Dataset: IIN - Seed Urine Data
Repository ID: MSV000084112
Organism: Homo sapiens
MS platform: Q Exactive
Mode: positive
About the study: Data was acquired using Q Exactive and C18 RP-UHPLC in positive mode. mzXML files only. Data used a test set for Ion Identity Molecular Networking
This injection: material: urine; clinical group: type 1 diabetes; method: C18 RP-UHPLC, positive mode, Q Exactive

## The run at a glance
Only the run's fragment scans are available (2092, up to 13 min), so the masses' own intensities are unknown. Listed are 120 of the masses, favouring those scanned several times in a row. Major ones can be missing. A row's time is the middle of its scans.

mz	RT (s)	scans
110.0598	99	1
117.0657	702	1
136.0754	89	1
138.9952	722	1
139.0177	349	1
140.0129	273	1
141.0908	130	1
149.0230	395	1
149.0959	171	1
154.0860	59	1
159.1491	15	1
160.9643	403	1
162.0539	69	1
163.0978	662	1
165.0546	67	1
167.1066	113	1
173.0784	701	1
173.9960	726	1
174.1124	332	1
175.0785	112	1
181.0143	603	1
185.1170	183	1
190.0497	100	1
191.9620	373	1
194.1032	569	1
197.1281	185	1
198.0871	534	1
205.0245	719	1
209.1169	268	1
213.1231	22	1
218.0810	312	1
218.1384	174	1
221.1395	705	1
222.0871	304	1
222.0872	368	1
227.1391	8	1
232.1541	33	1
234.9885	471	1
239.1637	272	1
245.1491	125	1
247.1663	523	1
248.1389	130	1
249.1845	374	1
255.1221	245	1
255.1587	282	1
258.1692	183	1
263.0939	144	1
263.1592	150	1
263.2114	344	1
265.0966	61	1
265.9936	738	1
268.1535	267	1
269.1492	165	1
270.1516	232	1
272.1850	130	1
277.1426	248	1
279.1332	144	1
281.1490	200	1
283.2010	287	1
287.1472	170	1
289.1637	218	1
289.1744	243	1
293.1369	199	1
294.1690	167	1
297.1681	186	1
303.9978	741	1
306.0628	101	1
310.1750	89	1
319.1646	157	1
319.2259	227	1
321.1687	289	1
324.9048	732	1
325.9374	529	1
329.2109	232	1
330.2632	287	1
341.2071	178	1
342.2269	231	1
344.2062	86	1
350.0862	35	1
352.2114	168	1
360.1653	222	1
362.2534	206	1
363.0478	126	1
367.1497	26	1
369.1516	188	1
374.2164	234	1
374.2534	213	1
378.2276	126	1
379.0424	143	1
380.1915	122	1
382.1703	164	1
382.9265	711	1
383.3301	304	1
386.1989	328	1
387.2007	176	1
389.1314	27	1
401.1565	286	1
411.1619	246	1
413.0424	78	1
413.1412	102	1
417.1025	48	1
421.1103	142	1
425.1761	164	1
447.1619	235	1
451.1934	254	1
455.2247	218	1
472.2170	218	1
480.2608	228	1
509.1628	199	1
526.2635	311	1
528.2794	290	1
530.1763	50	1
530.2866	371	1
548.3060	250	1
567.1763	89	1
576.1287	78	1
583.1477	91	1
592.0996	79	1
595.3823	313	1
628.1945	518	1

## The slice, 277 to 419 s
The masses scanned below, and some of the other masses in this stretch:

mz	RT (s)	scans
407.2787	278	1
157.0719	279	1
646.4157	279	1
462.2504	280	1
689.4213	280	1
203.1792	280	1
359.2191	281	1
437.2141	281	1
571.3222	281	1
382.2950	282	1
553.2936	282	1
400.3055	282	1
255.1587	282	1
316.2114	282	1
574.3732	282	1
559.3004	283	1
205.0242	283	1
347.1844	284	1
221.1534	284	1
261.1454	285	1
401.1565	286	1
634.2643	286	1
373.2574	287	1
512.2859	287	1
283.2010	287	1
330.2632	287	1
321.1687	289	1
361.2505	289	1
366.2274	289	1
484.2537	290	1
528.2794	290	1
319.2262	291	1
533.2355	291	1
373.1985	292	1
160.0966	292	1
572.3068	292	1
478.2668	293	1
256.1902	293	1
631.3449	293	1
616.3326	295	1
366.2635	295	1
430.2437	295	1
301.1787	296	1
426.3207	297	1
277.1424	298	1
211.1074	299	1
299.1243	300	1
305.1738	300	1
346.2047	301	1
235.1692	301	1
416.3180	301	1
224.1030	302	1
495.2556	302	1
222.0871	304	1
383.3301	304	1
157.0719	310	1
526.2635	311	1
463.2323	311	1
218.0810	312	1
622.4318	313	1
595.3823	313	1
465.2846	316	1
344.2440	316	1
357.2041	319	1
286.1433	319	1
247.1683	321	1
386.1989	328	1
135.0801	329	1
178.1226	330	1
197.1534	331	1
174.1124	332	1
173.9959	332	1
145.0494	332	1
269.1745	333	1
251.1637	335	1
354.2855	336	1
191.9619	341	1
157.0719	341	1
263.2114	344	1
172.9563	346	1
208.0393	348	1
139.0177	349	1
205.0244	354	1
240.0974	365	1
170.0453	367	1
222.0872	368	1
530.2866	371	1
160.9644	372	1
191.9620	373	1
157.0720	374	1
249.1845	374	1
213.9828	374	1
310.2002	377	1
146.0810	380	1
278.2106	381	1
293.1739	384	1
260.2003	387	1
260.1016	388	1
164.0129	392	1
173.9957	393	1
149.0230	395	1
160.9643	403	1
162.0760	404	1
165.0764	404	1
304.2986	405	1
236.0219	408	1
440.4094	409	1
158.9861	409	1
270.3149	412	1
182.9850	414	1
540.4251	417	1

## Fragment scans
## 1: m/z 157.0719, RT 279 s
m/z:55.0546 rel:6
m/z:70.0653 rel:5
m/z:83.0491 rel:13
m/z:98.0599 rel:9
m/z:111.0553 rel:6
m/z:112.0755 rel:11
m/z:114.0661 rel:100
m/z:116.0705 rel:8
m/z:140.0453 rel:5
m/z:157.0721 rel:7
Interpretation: C5H9N4O2+; most likely C5H8N4O2 as [M+H]+. No structure assigned.
Peak assignments: 157.0721 C5H9N4O2+ (precursor) | 140.0453 C5H6N3O2+ | 114.0661 C4H8N3O+ | 70.0653 C4H8N+

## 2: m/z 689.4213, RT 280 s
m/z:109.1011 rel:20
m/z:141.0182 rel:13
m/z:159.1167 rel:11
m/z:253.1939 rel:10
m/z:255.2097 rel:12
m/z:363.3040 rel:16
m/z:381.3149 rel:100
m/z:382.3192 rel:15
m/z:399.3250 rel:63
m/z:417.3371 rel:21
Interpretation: Tentative formulas, best first: C37H62NaO10+, score 0.12. Low-mass fragments fit 159.1167 C12H15+, 109.1011 C8H13+.

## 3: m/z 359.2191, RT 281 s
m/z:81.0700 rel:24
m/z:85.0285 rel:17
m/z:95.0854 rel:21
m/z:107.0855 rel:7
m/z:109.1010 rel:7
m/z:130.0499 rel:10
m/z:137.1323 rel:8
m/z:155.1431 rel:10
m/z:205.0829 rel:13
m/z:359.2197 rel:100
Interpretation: C20H32NaO4+; most likely C20H32O4 as [M+Na]+. No structure assigned. Another ion of the same compound would help confirm this.
Peak assignments: 359.2197 C20H32NaO4+ (precursor) | 205.0829 C10H14NaO3+ | 155.1431 C10H19O+ | 137.1323 C10H17+ | 109.1010 C8H13+ | 107.0855 C8H11+ | 95.0854 C7H11+ | 85.0285 C4H5O2+ | 81.0700 C6H9+

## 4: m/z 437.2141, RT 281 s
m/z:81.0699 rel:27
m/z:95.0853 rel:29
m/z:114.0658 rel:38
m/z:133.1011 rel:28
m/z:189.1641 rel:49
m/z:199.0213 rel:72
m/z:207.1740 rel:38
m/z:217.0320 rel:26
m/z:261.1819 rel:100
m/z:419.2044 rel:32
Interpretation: Tentative formulas, best first: C21H34NaO8+, score 0.64; C19H29N6O6+, score 0.36. The first would be C21H34O8 as [M+Na]+. Assuming C21H34NaO8+: assigned ions: 419.2044 C21H32NaO7+, 261.1819 C15H26NaO2+, 217.0320 C6H10NaO7+, 207.1740 C14H23O+, 199.0213 C6H8NaO6+, 189.1641 C14H21+, 133.1011 C10H13+, 95.0853 C7H11+, 81.0699 C6H9+. Losses from the precursor: H2O to 419.2044, C6H8O6 to 261.1819.

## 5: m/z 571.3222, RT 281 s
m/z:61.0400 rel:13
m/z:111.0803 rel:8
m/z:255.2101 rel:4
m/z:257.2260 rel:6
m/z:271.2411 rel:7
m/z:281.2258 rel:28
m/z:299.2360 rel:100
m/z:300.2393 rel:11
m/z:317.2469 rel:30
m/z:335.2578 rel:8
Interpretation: Tentative formulas, best first: C28H47N2O10+, score 0.30. Low-mass fragments fit 111.0803 C7H11O+.

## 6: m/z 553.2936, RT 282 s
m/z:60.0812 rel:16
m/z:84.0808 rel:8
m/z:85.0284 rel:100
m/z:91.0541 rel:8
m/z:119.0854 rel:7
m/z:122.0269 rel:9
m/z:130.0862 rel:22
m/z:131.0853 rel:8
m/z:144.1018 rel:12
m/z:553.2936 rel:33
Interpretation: Tentative formulas, best first: C28H45N2O7S+, score 0.43. Low-mass fragments fit 144.1018 C7H14NO2+, 131.0853 C10H11+, 130.0862 C6H12NO2+, 119.0854 C9H11+, 91.0541 C7H7+, 85.0284 C4H5O2+, 84.0808 C5H10N+, 60.0812 C3H10N+. Possible markers: 85.0284 (the acylcarnitine marker).

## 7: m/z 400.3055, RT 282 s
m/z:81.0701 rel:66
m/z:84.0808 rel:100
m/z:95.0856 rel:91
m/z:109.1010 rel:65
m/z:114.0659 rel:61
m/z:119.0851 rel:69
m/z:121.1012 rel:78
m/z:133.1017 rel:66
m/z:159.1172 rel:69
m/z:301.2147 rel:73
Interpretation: Ion formula probably C22H42NO5+.
Peak assignments: 301.2147 C20H29O2+ | 159.1172 C12H15+ | 133.1017 C10H13+ | 121.1012 C9H13+ | 119.0851 C9H11+ | 109.1010 C8H13+ | 95.0856 C7H11+ | 81.0701 C6H9+

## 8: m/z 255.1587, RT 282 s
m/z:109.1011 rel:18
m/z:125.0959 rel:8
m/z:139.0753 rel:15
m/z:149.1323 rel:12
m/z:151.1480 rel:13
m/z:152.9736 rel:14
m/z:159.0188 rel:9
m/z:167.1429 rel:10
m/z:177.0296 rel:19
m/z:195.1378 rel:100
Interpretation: C14H23O4+; most likely C14H22O4 as [M+H]+. No structure assigned.
Peak assignments: 195.1378 C12H19O2+ | 167.1429 C11H19O+ | 151.1480 C11H19+ | 149.1323 C11H17+ | 139.0753 C8H11O2+ | 125.0959 C8H13O+ | 109.1011 C8H13+

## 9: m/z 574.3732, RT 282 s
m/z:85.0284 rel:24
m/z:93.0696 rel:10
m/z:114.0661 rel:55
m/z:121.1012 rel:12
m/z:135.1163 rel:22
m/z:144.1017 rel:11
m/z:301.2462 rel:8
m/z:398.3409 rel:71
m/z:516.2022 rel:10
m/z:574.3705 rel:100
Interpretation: Ion formula probably C33H52NO7+. This scan alone may not settle the call.
Peak assignments: 574.3705 C33H52NO7+ (precursor) | 398.3409 C27H44NO+ | 144.1017 C7H14NO2+ | 135.1163 C10H15+ | 121.1012 C9H13+ | 93.0696 C7H9+ | 85.0284 C4H5O2+

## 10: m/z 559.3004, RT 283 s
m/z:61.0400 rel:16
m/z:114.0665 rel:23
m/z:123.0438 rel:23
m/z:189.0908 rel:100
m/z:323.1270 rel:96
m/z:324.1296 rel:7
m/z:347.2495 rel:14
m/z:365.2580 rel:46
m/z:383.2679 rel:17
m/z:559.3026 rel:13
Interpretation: Losses from the precursor: C6H8O6 to 383.2679. Low-mass fragments fit 123.0438 C7H7O2+.

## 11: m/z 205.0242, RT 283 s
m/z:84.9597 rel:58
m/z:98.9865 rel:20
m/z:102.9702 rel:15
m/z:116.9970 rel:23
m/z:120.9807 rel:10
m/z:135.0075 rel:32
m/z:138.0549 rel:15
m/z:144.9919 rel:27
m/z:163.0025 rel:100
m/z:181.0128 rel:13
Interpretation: Reads as calcium adduct ion (CaC3H9N4O4+).

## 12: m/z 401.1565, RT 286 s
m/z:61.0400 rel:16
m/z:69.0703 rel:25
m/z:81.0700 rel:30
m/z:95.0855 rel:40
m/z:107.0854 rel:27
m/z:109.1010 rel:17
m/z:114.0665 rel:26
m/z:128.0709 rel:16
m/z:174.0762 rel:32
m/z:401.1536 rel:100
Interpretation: Low-mass fragments fit 128.0709 C6H10NO2+, 109.1010 C8H13+, 107.0854 C8H11+, 95.0855 C7H11+, 81.0700 C6H9+, 69.0703 C5H9+.

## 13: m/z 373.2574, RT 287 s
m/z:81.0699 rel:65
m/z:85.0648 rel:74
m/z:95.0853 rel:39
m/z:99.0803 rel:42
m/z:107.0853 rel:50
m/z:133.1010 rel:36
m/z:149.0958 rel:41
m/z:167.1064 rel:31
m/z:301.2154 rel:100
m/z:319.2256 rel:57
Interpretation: The ion is C20H37O6+.
Peak assignments: 319.2256 C20H31O3+ | 301.2154 C20H29O2+ | 167.1064 C10H15O2+ | 149.0958 C10H13O+ | 133.1010 C10H13+ | 107.0853 C8H11+ | 99.0803 C6H11O+ | 95.0853 C7H11+ | 85.0648 C5H9O+ | 81.0699 C6H9+

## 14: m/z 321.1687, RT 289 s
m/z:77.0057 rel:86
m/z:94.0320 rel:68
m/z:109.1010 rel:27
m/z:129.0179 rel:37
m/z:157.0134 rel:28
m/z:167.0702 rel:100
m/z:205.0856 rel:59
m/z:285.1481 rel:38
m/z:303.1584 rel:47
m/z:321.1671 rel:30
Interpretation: The ion is C18H25O5+.
Peak assignments: 321.1671 C18H25O5+ (precursor) | 303.1584 C18H23O4+ | 285.1481 C18H21O3+ | 205.0856 C12H13O3+ | 167.0702 C9H11O3+ | 157.0134 C6H5O5+ | 129.0179 C5H5O4+ | 109.1010 C8H13+

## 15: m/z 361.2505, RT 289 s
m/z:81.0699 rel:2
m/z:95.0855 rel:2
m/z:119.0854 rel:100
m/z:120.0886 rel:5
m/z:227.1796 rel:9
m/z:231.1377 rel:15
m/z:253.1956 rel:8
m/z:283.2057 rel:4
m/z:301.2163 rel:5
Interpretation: Tentative formulas, best first: C19H38O4P+, score 0.09; C26H33O+, score 0.08. Low-mass fragments fit 119.0854 C9H11+.

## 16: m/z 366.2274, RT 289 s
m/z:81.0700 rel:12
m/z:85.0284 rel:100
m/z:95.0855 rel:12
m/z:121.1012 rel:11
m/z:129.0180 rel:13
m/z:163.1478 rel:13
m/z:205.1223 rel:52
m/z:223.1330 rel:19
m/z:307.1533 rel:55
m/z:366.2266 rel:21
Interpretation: Ion formula probably C20H32NO5+.
Peak assignments: 366.2266 C20H32NO5+ (precursor) | 307.1533 C17H23O5+ | 223.1330 C13H19O3+ | 205.1223 C13H17O2+ | 163.1478 C12H19+ | 129.0180 C5H5O4+ | 121.1012 C9H13+ | 95.0855 C7H11+ | 85.0284 C4H5O2+ | 81.0700 C6H9+

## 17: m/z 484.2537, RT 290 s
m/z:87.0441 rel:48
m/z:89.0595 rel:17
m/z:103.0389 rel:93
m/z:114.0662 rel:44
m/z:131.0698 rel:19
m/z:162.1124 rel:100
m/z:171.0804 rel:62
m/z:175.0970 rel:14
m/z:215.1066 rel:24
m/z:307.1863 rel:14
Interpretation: Ion formula probably C24H38NO9+.
Structure candidates for C24H34O9 [M+NH4]+, most likely first: T-2 TOXIN, CC(=O)OCC12CC(OC(=O)CC(C)C)C(C)=CC1OC1C(O)C(OC(C)=O)C2(C)C12CO2: 10% | something else: 90%
Peak assignments: 215.1066 C14H15O2+ | 175.0970 C8H15O4+ | 171.0804 C12H11O+ | 162.1124 C7H16NO3+ | 131.0698 C6H11O3+ | 103.0389 C4H7O3+ | 89.0595 C4H9O2+ | 87.0441 C4H7O2+

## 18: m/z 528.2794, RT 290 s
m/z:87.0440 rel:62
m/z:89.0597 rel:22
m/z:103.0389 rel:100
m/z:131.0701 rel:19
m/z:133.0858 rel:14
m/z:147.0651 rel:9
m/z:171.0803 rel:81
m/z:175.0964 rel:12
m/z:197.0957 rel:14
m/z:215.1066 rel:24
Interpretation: C26H42NO10+; most likely C26H38O10 as [M+NH4]+. No structure assigned.
Peak assignments: 215.1066 C14H15O2+ | 197.0957 C14H13O+ | 175.0964 C8H15O4+ | 171.0803 C12H11O+ | 147.0651 C6H11O4+ | 133.0858 C6H13O3+ | 131.0701 C6H11O3+ | 103.0389 C4H7O3+ | 89.0597 C4H9O2+ | 87.0440 C4H7O2+

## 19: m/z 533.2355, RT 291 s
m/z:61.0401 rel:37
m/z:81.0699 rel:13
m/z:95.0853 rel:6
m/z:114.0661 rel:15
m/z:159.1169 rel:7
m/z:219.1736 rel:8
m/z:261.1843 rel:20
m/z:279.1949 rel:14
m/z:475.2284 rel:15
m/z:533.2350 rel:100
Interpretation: Elutes with scan 18, and the two masses fit one molecule, C26H38O10, as [M+NH4]+ there and [M+Na]+ here. The ion is then C26H38NaO10+.
Peak assignments: 533.2350 C26H38NaO10+ (precursor) | 475.2284 C24H36NaO8+ | 279.1949 C17H27O3+ | 261.1843 C17H25O2+ | 219.1736 C15H23O+ | 159.1169 C12H15+ | 95.0853 C7H11+ | 81.0699 C6H9+

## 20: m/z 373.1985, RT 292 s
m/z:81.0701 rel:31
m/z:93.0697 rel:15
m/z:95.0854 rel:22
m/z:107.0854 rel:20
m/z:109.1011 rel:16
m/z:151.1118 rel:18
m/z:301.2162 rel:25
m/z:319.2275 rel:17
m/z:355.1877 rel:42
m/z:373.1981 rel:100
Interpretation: C20H30NaO5+; most likely C20H30O5 as [M+Na]+. No structure assigned.
Peak assignments: 373.1981 C20H30NaO5+ (precursor) | 355.1877 C20H28NaO4+ | 151.1118 C10H15O+ | 109.1011 C8H13+ | 107.0854 C8H11+ | 95.0854 C7H11+ | 93.0697 C7H9+ | 81.0701 C6H9+

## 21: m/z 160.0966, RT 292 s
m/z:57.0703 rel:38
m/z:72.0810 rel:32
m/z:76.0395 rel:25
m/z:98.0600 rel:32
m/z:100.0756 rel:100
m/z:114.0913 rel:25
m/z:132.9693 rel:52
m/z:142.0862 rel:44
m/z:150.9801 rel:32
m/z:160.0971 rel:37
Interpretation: C7H14NO3+; most likely C7H13NO3 as [M+H]+. No structure assigned.
Structure candidates for C7H13NO3 [M+H]+, most likely first: Gly-C5:0, CCCCC(=O)NCC(=O)O: 7% | Isovalerylglycine, CC(C)CC(=O)NCC(=O)O: 4% | 2-methylbutyrylglycine, CCC(C)C(=O)NCC(=O)O: 3% | something else: 86%
Peak assignments: 160.0971 C7H14NO3+ (precursor) | 142.0862 C7H12NO2+ | 114.0913 C6H12NO+ | 100.0756 C5H10NO+ | 98.0600 C5H8NO+ | 76.0395 C2H6NO2+ | 72.0810 C4H10N+ | 57.0703 C4H9+

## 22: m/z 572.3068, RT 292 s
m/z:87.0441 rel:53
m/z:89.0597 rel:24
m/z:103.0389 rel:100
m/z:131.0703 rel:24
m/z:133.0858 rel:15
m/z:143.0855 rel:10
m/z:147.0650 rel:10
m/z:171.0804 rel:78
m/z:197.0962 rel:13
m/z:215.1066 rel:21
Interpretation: C28H46NO11+; most likely C28H42O11 as [M+NH4]+. No structure assigned. Likely class: Naphthalenes.
Structure candidates for C28H42O11 [M+NH4]+, most likely first: O=C(O)COCCOCCOCCOCCOCCOCCOCCOCCOc1cccc2ccccc12 (in silico): 7% | O=C(O)COCCOCCOCCOCCOCCOCCOCCOCCOc1ccc2ccccc2c1 (in silico): 3% | something else: 90%
Peak assignments: 215.1066 C14H15O2+ | 197.0962 C14H13O+ | 171.0804 C12H11O+ | 147.0650 C6H11O4+ | 143.0855 C11H11+ | 133.0858 C6H13O3+ | 131.0703 C6H11O3+ | 103.0389 C4H7O3+ | 89.0597 C4H9O2+ | 87.0441 C4H7O2+

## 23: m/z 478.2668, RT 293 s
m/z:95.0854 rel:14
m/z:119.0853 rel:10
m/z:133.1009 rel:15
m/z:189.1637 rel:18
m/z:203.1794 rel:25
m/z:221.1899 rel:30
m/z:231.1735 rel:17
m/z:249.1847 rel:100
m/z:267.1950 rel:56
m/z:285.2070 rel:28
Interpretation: C22H40NO10+; most likely C22H36O10 as [M+NH4]+. No structure assigned.
Peak assignments: 285.2070 C16H29O4+ | 267.1950 C16H27O3+ | 249.1847 C16H25O2+ | 231.1735 C16H23O+ | 221.1899 C15H25O+ | 203.1794 C15H23+ | 189.1637 C14H21+ | 133.1009 C10H13+ | 119.0853 C9H11+ | 95.0854 C7H11+

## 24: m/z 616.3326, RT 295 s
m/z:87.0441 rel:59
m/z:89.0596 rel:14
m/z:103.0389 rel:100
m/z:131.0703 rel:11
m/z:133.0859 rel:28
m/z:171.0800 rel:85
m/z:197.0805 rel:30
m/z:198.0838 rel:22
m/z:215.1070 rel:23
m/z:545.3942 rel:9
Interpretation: Tentative formulas, best first: C30H50NO12+, score 0.62. Assuming C30H50NO12+: assigned product ions: 215.1070 C14H15O2+, 197.0805 C10H13O4+, 171.0800 C12H11O+, 133.0859 C6H13O3+, 131.0703 C6H11O3+, 103.0389 C4H7O3+, 89.0596 C4H9O2+, 87.0441 C4H7O2+.

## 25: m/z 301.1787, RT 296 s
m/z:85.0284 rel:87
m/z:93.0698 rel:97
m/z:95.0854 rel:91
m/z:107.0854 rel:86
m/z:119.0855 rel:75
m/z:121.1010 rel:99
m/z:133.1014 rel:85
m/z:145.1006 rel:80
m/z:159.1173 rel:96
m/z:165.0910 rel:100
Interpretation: Level 4: C19H25O3+.
Peak assignments: 165.0910 C10H13O2+ | 159.1173 C12H15+ | 145.1006 C11H13+ | 133.1014 C10H13+ | 121.1010 C9H13+ | 119.0855 C9H11+ | 107.0854 C8H11+ | 95.0854 C7H11+ | 93.0698 C7H9+ | 85.0284 C4H5O2+

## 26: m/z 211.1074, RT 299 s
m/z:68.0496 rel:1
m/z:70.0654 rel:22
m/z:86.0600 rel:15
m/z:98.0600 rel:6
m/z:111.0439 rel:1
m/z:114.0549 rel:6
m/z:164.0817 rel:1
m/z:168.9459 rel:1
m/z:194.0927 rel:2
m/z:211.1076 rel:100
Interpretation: The ion is C10H15N2O3+. Likely class: Carboxylic acids and derivatives.
Peak assignments: 211.1076 C10H15N2O3+ (precursor) | 114.0549 C5H8NO2+ | 111.0439 C6H7O2+ | 98.0600 C5H8NO+ | 86.0600 C4H8NO+ | 70.0654 C4H8N+

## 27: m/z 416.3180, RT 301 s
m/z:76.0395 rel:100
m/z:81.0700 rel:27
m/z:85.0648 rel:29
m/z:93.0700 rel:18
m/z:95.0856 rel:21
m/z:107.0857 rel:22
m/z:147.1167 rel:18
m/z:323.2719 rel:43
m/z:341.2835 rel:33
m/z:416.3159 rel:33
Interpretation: [M+H-H2O]+ of C26H43NO4, probably Glycolithocholic acid, CC(CCC(=O)NCC(=O)O)C1CCC2C3CCC4CC(O)CCC4(C)C3CCC12C. Likely class: Steroids and steroid derivatives.
Structure candidates for C26H43NO4 [M+H-H2O]+, most likely first: Glycolithocholic acid, CC(CCC(=O)NCC(=O)O)C1CCC2C3CCC4CC(O)CCC4(C)C3CCC12C: 81% | something else: 19%
Peak assignments: 416.3159 C26H42NO3+ (precursor) | 341.2835 C24H37O+ | 323.2719 C24H35+ | 147.1167 C11H15+ | 107.0857 C8H11+ | 95.0856 C7H11+ | 93.0700 C7H9+ | 85.0648 C5H9O+ | 81.0700 C6H9+ | 76.0395 C2H6NO2+

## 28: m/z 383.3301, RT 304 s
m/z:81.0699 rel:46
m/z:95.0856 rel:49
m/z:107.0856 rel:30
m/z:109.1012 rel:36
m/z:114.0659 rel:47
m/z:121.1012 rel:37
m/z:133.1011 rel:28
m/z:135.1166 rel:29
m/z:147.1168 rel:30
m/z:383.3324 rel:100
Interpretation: The ion is C27H43O+. Likely class: Steroids and steroid derivatives.
Structure candidates for C27H42O [M+H]+, most likely first: C=C(C)C=CC=C(C)C1CCC2C3CCC4CCC(O)CC4(C)C3CCC12C: 7% | cholest-5-en-23-yn-3beta-ol, CC(C)C#CCC(C)C1CCC2C3CC=C4CC(O)CCC4(C)C3CCC12C: 5% | something else: 88%
Peak assignments: 383.3324 C27H43O+ (precursor) | 147.1168 C11H15+ | 135.1166 C10H15+ | 133.1011 C10H13+ | 121.1012 C9H13+ | 109.1012 C8H13+ | 107.0856 C8H11+ | 95.0856 C7H11+ | 81.0699 C6H9+

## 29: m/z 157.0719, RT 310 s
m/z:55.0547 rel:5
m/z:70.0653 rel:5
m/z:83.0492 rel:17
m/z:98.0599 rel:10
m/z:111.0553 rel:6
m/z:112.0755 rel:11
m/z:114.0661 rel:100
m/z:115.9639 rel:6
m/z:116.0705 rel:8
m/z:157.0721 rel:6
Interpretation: C5H9N4O2+; most likely C5H8N4O2 as [M+H]+. No structure assigned.
Peak assignments: 157.0721 C5H9N4O2+ (precursor) | 114.0661 C4H8N3O+ | 70.0653 C4H8N+

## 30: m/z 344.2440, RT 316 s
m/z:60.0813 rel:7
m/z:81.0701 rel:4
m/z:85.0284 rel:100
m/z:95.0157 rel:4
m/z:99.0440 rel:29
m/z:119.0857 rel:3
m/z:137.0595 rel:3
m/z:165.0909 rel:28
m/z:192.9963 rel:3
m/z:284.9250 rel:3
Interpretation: CAR 11:1;O, C18H33NO5, [M+H]+; acylcarnitine by its class-specific fragments.
Peak assignments: 165.0909 C10H13O2+ | 99.0440 C5H7O2+ | 85.0284 C4H5O2+ | 81.0701 C6H9+ | 60.0813 C3H10N+

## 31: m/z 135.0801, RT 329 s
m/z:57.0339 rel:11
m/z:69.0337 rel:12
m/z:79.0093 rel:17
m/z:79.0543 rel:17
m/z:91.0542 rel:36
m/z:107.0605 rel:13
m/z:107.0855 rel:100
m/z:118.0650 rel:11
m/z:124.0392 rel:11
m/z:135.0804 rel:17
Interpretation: The ion is C9H11O+. Possibly formed in the source.
Peak assignments: 135.0804 C9H11O+ (precursor) | 107.0855 C8H11+ | 91.0542 C7H7+ | 79.0543 C6H7+ | 69.0337 C4H5O+ | 57.0339 C3H5O+

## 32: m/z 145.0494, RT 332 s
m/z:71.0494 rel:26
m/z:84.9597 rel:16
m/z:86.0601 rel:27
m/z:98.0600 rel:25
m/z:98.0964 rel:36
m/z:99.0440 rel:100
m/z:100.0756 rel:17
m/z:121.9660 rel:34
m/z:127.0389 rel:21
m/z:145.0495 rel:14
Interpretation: The ion is C6H9O4+.
Peak assignments: 145.0495 C6H9O4+ (precursor) | 127.0389 C6H7O3+ | 99.0440 C5H7O2+ | 71.0494 C4H7O+

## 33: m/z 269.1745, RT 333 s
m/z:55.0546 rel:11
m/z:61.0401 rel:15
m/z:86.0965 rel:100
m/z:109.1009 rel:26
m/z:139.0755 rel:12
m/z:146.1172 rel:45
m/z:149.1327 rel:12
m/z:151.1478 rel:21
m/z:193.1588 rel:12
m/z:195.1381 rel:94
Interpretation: Low-mass fragments fit 151.1478 C11H19+, 149.1327 C11H17+, 139.0755 C8H11O2+, 109.1009 C8H13+, 86.0965 C5H12N+, 55.0546 C4H7+. Possible markers: 86.0965 (leucine or isoleucine immonium).

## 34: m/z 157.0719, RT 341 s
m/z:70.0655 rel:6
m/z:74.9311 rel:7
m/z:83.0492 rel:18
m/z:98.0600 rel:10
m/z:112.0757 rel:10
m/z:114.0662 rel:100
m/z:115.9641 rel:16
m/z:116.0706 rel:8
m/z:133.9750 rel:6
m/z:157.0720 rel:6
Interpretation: C5H9N4O2+; most likely C5H8N4O2 as [M+H]+. No structure assigned.
Peak assignments: 157.0720 C5H9N4O2+ (precursor) | 114.0662 C4H8N3O+ | 70.0655 C4H8N+

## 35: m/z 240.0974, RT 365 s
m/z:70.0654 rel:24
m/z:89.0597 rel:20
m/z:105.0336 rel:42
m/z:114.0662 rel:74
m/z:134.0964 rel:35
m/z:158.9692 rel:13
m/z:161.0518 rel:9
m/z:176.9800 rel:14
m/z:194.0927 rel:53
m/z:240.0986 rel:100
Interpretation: Ion formula probably C10H14N3O4+.
Peak assignments: 240.0986 C10H14N3O4+ (precursor) | 194.0927 C9H12N3O2+ | 134.0964 C9H12N+ | 114.0662 C4H8N3O+ | 105.0336 C7H5O+ | 89.0597 C4H9O2+ | 70.0654 C4H8N+

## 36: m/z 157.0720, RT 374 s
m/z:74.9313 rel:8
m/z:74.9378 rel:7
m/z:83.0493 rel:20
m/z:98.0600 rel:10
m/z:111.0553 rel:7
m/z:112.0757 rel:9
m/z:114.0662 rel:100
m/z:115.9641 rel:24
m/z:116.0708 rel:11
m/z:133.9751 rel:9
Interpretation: C5H9N4O2+; most likely C5H8N4O2 as [M+H]+. No structure assigned.
Peak assignments: 114.0662 C4H8N3O+

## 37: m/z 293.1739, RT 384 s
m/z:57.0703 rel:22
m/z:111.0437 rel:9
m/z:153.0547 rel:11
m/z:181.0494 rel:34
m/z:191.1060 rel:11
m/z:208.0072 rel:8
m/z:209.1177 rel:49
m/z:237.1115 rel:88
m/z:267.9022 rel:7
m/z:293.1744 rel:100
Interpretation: Ion formula probably C17H25O4+. The call may need more than this one scan.
Peak assignments: 293.1744 C17H25O4+ (precursor) | 237.1115 C13H17O4+ | 209.1177 C12H17O3+ | 191.1060 C12H15O2+ | 181.0494 C9H9O4+ | 153.0547 C8H9O3+ | 111.0437 C6H7O2+ | 57.0703 C4H9+

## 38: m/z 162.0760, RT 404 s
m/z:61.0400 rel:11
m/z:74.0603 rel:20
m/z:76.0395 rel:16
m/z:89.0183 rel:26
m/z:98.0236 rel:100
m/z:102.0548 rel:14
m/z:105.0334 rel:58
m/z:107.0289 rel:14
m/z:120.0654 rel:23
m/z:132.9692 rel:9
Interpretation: C6H12NO4+; most likely C6H11NO4 as [M+H]+. No structure assigned.
Structure candidates for C6H11NO4 [M+H]+, most likely first: N-acetyl-threonine, CC(=O)NC(C(=O)O)C(C)O: 6% | 3-hydroxybutyroyl glycine, CC(O)CC(=O)NCC(=O)O: 4% | something else: 90%
Peak assignments: 120.0654 C4H10NO3+ | 102.0548 C4H8NO2+ | 98.0236 C4H4NO2+ | 76.0395 C2H6NO2+ | 74.0603 C3H8NO+

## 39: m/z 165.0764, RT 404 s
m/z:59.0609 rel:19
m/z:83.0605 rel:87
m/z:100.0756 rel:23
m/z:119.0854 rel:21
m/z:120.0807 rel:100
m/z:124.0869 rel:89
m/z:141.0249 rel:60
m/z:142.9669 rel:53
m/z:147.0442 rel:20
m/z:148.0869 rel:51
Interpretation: Low-mass fragments fit 119.0854 C9H11+, 100.0756 C5H10NO+, 83.0605 C4H7N2+, 59.0609 C2H7N2+.

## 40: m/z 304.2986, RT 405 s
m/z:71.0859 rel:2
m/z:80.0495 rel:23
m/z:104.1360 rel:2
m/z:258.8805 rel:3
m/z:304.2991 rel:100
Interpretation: Cetylpyridinium, CCCCCCCCCCCCCCCC[n+]1ccccc1 or a close isomer (C21H38N, [M]+). Likely class: Pyridines and derivatives.
Peak assignments: 304.2991 C21H38N+ (precursor) | 80.0495 C5H6N+ | 71.0859 C5H11+

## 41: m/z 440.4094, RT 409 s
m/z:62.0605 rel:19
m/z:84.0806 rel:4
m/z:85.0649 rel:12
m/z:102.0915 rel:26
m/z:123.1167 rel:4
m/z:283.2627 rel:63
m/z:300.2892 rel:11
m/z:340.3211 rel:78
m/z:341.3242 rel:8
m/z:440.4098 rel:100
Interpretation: C27H54NO3+; most likely C27H53NO3 as [M+H]+. No structure assigned. Likely class: Fatty Acyls.
Structure candidates for C27H53NO3 [M+H]+, most likely first: CCCCCCCCCCCCCCCC(=O)OCCN1C(C)(C)CC(O)CC1(C)C (in silico): 20% | something else: 80%
Peak assignments: 440.4098 C27H54NO3+ (precursor) | 340.3211 C21H42NO2+ | 300.2892 C18H38NO2+ | 283.2627 C18H35O2+ | 123.1167 C9H15+ | 102.0915 C5H12NO+ | 85.0649 C5H9O+ | 84.0806 C5H10N+ | 62.0605 C2H8NO+

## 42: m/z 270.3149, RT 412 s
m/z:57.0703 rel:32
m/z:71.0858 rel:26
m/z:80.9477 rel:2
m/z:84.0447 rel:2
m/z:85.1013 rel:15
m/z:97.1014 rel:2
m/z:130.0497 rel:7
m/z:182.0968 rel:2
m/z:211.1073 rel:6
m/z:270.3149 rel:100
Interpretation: The ion is C18H40N+. Likely class: Organonitrogen compounds.
Peak assignments: 270.3149 C18H40N+ (precursor) | 97.1014 C7H13+ | 85.1013 C6H13+ | 71.0858 C5H11+ | 57.0703 C4H9+

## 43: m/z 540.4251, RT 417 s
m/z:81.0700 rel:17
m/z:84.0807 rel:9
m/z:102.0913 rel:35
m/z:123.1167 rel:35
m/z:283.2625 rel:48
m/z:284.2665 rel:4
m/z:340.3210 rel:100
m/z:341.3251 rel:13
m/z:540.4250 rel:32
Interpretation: The ion is C31H58NO6+. Likely class: Fatty Acyls.
Peak assignments: 540.4250 C31H58NO6+ (precursor) | 340.3210 C21H42NO2+ | 283.2625 C18H35O2+ | 123.1167 C9H15+ | 102.0913 C5H12NO+ | 84.0807 C5H10N+ | 81.0700 C6H9+

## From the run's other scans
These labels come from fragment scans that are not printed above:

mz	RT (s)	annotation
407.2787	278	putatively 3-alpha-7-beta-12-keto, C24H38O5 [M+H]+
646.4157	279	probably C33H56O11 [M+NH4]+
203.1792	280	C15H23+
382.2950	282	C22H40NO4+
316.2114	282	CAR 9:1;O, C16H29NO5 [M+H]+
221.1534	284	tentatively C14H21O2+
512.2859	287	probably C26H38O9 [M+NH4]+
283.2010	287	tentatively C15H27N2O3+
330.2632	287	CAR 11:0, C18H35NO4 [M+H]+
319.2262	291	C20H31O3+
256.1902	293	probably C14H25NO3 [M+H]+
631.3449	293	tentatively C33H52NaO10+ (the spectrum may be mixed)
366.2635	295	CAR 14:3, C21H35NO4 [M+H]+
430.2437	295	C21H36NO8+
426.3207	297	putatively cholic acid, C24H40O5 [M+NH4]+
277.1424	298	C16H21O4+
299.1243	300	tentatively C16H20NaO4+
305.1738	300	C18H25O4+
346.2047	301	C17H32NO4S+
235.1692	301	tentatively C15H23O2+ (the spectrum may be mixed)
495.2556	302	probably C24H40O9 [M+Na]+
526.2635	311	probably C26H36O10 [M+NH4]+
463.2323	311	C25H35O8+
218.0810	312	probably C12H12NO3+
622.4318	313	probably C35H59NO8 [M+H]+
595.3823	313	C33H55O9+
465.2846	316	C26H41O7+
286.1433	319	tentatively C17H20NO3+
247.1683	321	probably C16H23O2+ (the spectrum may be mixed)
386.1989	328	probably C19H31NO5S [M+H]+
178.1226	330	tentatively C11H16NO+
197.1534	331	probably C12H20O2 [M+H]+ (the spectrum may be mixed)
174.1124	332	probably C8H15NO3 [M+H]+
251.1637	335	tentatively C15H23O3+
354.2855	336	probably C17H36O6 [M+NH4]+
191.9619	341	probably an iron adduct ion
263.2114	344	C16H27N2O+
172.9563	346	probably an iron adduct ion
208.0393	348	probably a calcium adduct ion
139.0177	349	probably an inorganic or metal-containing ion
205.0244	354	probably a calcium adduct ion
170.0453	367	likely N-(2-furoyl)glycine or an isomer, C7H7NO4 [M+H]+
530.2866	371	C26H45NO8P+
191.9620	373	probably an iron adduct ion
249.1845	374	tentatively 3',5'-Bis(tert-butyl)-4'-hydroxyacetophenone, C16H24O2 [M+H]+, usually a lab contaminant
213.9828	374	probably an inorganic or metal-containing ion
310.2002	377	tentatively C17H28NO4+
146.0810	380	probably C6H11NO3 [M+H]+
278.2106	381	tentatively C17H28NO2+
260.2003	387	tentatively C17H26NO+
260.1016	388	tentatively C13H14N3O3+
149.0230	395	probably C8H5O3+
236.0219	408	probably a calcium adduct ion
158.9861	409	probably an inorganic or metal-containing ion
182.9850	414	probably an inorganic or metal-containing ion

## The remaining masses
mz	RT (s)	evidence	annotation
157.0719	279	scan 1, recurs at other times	probably C5H8N4O2 [M+H]+ (perhaps background, or a peak's tail)
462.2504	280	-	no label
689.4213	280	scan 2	no label
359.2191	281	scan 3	probably C20H32O4 [M+Na]+
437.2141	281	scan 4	no label
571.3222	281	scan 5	no label
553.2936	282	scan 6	no label
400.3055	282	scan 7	tentatively C22H42NO5+
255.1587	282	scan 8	probably C14H22O4 [M+H]+
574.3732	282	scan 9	tentatively C33H52NO7+
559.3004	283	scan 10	no label
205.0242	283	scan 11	probably a calcium adduct ion
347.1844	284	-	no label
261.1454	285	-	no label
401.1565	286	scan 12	no label
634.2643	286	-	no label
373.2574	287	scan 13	C20H37O6+
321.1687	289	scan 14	C18H25O5+
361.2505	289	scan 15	no label
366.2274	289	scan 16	tentatively C20H32NO5+
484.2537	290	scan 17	tentatively C24H38NO9+
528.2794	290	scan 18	probably C26H38O10 [M+NH4]+
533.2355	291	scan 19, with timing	probably [M+Na]+ of the molecule that gives 528.2794 (C26H38O10)
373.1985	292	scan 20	probably C20H30O5 [M+Na]+
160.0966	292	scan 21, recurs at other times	probably C7H13NO3 [M+H]+ (perhaps background, or a peak's tail)
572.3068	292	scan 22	probably C28H42O11 [M+NH4]+
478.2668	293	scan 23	probably C22H36O10 [M+NH4]+
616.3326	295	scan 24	no label
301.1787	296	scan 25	C19H25O3+
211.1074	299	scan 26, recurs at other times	C10H15N2O3+ (perhaps background, or a peak's tail)
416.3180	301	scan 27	likely Glycolithocholic acid, C26H43NO4 [M+H-H2O]+
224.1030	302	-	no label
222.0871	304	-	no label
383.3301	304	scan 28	C27H43O+
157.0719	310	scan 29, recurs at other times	probably C5H8N4O2 [M+H]+ (perhaps background, or a peak's tail)
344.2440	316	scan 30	CAR 11:1;O, C18H33NO5 [M+H]+
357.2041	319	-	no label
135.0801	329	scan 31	C9H11O+
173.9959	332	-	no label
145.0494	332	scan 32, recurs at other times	C6H9O4+ (perhaps background, or a peak's tail)
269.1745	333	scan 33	no label
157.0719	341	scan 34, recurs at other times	probably C5H8N4O2 [M+H]+ (perhaps background, or a peak's tail)
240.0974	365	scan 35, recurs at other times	tentatively C10H14N3O4+ (perhaps background, or a peak's tail)
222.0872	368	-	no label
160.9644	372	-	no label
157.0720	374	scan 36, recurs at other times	probably C5H8N4O2 [M+H]+ (perhaps background, or a peak's tail)
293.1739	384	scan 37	tentatively C17H25O4+
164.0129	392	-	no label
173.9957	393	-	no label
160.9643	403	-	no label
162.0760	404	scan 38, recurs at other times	probably C6H11NO4 [M+H]+ (perhaps background, or a peak's tail)
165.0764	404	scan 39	no label
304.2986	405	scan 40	Cetylpyridinium or an isomer, C21H38N [M]+, usually a lab contaminant
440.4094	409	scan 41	probably C27H53NO3 [M+H]+
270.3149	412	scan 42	C18H40N+
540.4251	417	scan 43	C31H58NO6+

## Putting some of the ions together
- At 290 s, 2 masses probably come from one molecule, C26H38O10: 528.2794 [M+NH4]+ and 533.2355 [M+Na]+.